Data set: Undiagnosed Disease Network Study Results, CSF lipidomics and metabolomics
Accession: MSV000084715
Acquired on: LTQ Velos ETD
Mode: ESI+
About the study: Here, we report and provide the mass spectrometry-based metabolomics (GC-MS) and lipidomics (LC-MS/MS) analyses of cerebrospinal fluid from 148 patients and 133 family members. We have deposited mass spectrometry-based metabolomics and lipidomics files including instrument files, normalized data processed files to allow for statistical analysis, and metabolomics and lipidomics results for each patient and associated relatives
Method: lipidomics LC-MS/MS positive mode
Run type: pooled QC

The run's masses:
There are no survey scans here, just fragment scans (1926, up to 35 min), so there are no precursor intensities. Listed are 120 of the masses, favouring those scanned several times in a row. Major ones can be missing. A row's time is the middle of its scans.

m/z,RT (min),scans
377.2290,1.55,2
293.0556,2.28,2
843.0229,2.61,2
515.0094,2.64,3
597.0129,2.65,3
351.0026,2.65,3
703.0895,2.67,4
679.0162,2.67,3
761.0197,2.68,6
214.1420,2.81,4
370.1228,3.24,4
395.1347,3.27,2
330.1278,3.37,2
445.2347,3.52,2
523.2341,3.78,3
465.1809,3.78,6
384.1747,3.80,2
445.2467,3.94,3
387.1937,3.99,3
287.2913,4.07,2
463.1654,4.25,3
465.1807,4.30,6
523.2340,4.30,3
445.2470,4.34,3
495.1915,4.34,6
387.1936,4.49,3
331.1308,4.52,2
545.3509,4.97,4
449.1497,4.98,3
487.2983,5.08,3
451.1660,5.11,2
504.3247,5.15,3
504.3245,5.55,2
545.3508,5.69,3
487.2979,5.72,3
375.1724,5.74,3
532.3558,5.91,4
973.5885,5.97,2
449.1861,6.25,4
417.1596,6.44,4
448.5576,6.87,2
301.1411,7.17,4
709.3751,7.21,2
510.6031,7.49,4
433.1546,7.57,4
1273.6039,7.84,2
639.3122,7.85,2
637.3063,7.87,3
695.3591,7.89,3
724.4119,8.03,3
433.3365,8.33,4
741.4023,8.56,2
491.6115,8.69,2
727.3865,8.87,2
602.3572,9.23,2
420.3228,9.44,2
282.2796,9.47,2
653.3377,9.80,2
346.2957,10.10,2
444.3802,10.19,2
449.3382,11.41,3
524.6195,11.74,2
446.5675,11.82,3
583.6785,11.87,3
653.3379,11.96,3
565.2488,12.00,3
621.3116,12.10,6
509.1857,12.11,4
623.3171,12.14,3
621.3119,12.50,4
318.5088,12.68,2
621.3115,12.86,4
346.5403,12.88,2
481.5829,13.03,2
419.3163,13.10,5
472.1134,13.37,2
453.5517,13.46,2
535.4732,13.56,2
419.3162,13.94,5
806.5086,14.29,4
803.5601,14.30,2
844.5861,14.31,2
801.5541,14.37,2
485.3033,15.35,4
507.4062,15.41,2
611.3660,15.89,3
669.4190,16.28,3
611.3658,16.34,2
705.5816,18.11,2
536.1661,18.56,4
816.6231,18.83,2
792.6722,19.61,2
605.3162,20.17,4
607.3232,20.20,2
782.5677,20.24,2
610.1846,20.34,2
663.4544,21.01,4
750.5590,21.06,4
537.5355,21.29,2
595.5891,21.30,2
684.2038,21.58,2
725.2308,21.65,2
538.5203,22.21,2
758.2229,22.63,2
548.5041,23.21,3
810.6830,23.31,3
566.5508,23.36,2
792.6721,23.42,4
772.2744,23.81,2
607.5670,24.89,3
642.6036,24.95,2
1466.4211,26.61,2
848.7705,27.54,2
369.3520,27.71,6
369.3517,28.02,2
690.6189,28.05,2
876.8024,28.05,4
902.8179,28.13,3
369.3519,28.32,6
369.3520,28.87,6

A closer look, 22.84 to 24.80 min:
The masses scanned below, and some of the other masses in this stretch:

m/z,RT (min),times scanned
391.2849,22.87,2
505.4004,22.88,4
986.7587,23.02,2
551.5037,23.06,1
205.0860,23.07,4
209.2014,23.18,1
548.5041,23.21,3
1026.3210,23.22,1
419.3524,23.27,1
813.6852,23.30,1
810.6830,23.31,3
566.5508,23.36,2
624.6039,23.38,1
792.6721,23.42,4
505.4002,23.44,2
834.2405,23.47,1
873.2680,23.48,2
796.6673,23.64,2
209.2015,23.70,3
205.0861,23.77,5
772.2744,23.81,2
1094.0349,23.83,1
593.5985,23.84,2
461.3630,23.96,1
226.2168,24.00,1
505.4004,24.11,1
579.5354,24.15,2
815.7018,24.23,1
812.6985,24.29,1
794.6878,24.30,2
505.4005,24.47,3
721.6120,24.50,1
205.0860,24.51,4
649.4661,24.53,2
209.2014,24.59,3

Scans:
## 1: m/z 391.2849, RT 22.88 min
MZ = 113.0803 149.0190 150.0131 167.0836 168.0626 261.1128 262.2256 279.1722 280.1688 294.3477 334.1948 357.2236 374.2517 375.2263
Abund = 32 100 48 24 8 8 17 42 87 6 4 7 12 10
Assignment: Tentative composition C24H39O4+. Much of the strong signal is not assigned to this ion.

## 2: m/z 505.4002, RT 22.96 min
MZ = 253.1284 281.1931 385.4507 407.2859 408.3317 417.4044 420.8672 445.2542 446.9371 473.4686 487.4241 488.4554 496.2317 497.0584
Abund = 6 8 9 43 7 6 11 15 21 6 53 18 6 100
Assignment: Tentative composition C30H53N2O4+. This scan alone may not settle the call.

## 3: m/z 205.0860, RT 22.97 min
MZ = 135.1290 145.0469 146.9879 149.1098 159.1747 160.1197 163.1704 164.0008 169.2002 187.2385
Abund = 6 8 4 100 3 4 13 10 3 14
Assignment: Tentative composition C12H13O3+. This scan alone may not settle the call. Much of the strong signal is not assigned to this ion.

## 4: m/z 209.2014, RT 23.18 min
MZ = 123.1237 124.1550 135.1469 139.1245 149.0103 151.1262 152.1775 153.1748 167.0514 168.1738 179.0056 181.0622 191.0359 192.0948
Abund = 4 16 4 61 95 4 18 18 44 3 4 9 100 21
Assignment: The ion is C13H25N2+. This scan alone may not settle the call. Much of the strong signal is not assigned to this ion.

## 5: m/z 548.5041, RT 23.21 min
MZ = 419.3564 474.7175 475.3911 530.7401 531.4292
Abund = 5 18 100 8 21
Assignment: The ion is C35H66NO3+. This scan alone may not settle the call. Much of the strong signal is not assigned to this ion.

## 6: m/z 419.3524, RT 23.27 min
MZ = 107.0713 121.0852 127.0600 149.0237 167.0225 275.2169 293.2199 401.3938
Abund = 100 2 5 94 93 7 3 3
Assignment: Tentative composition C27H47O3+. This scan alone may not settle the call.

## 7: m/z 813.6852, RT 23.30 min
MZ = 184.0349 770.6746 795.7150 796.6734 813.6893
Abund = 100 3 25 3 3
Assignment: Tentative composition C47H94N2O6P+. This scan alone may not settle the call.

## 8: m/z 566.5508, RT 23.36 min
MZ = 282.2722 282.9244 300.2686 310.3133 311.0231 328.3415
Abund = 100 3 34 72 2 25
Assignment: Tentative composition C36H72NO3+. This scan alone may not settle the call. Much of the strong signal is not assigned to this ion.

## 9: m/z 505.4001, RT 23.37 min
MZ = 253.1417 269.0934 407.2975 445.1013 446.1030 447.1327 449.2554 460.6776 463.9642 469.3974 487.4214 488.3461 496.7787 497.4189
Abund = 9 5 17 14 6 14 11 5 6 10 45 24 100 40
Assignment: Tentative composition C30H53N2O4+. This scan alone may not settle the call. Much of the strong signal is not assigned to this ion.

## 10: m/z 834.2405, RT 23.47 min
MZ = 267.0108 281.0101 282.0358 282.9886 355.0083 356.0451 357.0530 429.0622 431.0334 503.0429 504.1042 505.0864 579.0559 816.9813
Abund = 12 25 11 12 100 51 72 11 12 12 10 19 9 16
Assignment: Reads as siloxane background ion. This scan alone may not settle the call. Estimated probability 0.93.

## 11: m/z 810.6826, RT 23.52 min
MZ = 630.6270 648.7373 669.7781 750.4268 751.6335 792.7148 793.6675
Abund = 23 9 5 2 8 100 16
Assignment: Tentative composition C48H92NO8+. Much of the strong signal is not assigned to this ion.

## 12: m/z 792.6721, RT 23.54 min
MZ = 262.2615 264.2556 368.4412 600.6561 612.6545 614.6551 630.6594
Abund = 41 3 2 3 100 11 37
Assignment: Tentative composition C48H90NO7+.

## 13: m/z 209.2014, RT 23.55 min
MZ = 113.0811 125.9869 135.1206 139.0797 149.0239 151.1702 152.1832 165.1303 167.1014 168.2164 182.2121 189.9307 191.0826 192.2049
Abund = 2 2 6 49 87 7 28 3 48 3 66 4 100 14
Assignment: The ion is C13H25N2+. This scan alone may not settle the call. Much of the strong signal is not assigned to this ion.

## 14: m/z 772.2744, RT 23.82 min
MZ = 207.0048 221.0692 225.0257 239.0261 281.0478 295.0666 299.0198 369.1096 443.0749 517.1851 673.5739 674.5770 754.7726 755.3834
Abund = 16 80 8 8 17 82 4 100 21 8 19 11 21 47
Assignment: Reads as siloxane background ion. This scan alone may not settle the call. Estimated probability 0.93.

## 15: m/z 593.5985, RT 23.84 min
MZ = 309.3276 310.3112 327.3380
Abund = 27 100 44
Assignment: [M+H]+ of C38H76N2O2; probably CCCCCCCCCCCCCCCCCC(=O)NCCNC(=O)CCCCCCCCCCCCCCCCC or a near isomer. Estimated probability 0.75.
Annotated peaks: 327.3380 = C20H43N2O+; 310.3112 = C20H40NO+; 309.3276 = C20H41N2+

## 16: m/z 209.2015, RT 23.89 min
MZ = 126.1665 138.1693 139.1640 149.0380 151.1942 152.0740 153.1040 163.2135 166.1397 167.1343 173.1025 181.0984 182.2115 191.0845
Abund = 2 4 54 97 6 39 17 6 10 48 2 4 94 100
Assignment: The ion is C13H25N2+. This scan alone may not settle the call. Much of the strong signal is not assigned to this ion.

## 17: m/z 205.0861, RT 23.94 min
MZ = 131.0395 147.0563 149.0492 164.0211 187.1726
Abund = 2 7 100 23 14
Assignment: Tentative composition C12H13O3+. This scan alone may not settle the call. Much of the strong signal is not assigned to this ion.

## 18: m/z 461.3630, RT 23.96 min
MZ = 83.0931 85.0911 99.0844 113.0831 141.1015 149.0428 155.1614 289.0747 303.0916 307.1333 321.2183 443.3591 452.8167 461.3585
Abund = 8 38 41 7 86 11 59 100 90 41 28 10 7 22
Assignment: The ion is C29H49O4+. This scan alone may not settle the call. Much of the strong signal is not assigned to this ion.

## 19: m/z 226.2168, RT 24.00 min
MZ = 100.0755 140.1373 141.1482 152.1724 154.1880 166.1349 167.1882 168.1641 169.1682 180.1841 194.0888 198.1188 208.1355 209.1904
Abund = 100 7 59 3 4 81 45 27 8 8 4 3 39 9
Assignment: The ion is C14H28NO+. Estimated probability 0.92.
Annotated peaks: 209.1904 = C14H25O+ (loss of NH3); 100.0755 = C5H10NO+

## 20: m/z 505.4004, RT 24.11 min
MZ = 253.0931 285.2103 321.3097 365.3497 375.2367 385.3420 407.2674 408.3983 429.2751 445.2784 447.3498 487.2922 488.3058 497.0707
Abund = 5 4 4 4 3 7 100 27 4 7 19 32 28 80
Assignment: Tentative composition C30H53N2O4+. This scan alone may not settle the call. Much of the strong signal is not assigned to this ion.

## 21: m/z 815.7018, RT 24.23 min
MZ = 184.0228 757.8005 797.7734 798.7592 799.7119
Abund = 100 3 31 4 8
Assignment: Tentative composition C47H96N2O6P+.

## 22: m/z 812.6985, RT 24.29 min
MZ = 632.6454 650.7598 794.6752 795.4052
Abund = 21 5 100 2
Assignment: Tentative composition C48H94NO8+. Much of the strong signal is not assigned to this ion.

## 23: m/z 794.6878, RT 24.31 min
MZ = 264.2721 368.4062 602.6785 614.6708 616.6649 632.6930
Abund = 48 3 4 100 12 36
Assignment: Tentative composition C48H92NO7+.

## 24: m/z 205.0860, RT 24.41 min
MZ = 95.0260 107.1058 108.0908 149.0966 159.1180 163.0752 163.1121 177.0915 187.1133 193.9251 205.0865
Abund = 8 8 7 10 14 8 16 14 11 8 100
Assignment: Tentative composition C12H13O3+. This scan alone may not settle the call.

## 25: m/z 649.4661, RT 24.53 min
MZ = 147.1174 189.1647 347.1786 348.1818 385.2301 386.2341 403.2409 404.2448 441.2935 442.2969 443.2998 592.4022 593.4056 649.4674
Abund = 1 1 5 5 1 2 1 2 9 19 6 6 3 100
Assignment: Tentative composition C42H64O3P+. The selected precursor is its M+2 isotope peak.

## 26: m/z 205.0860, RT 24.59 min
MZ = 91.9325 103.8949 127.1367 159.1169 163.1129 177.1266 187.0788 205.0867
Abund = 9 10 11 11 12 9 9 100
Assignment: Tentative composition C12H13O3+. This scan alone may not settle the call.

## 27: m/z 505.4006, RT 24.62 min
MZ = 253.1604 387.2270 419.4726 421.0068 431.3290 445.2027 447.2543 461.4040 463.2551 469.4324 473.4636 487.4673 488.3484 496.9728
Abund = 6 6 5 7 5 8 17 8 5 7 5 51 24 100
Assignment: Tentative composition C30H53N2O4+. This scan alone may not settle the call. Much of the strong signal is not assigned to this ion.

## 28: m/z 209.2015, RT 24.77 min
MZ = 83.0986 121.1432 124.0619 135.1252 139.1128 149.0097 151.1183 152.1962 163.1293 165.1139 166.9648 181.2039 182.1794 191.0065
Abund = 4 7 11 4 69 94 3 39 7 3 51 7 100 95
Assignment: The ion is C13H25N2+. This scan alone may not settle the call. Much of the strong signal is not assigned to this ion.

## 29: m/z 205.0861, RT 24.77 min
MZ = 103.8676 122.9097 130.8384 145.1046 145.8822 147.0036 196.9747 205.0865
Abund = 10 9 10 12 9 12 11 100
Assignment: Tentative composition C12H13O3+. This scan alone may not settle the call.

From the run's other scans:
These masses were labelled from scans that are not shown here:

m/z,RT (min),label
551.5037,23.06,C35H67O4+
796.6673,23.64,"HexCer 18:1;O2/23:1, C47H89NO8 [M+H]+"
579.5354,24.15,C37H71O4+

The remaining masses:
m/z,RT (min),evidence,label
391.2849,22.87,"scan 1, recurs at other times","tentatively C24H39O4+ (the spectrum may be mixed) (perhaps background, or a peak's tail)"
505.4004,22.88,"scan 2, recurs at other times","tentatively C30H53N2O4+ (perhaps background, or a peak's tail)"
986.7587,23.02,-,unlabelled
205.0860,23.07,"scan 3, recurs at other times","tentatively C12H13O3+ (the spectrum may be mixed) (perhaps background, or a peak's tail)"
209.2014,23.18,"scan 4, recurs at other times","probably C13H25N2+ (the spectrum may be mixed) (perhaps background, or a peak's tail)"
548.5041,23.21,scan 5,probably C35H66NO3+ (the spectrum may be mixed)
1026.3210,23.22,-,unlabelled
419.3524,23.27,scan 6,tentatively C27H47O3+
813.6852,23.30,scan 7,tentatively C47H94N2O6P+
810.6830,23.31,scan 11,tentatively C48H92NO8+ (the spectrum may be mixed)
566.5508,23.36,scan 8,tentatively C36H72NO3+ (the spectrum may be mixed)
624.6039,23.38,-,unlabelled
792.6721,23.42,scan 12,tentatively C48H90NO7+
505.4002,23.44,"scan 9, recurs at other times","tentatively C30H53N2O4+ (the spectrum may be mixed) (perhaps background, or a peak's tail)"
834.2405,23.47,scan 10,probably a siloxane background ion
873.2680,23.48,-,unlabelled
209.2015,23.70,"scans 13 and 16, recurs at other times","probably C13H25N2+ (the spectrum may be mixed) (perhaps background, or a peak's tail)"
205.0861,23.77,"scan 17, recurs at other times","tentatively C12H13O3+ (the spectrum may be mixed) (perhaps background, or a peak's tail)"
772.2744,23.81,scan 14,probably a siloxane background ion
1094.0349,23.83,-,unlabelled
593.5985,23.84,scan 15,"likely CCCCCCCCCCCCCCCCCC(=O)NCCNC(=O)CCCCCCCCCCCCCCCCC or an isomer, C38H76N2O2 [M+H]+, usually a lab contaminant"
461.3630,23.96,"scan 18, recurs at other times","probably C29H49O4+ (the spectrum may be mixed) (perhaps background, or a peak's tail)"
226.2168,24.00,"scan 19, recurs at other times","C14H28NO+ (perhaps background, or a peak's tail)"
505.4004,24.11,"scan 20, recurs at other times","tentatively C30H53N2O4+ (the spectrum may be mixed) (perhaps background, or a peak's tail)"
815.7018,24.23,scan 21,tentatively C47H96N2O6P+
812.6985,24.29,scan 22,tentatively C48H94NO8+ (the spectrum may be mixed)
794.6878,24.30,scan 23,tentatively C48H92NO7+
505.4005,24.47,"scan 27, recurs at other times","tentatively C30H53N2O4+ (the spectrum may be mixed) (perhaps background, or a peak's tail)"
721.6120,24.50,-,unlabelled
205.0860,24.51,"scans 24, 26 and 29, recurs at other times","tentatively C12H13O3+ (perhaps background, or a peak's tail)"
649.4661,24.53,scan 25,perhaps an isotope peak of C42H64O3P+
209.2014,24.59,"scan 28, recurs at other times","probably C13H25N2+ (the spectrum may be mixed) (perhaps background, or a peak's tail)"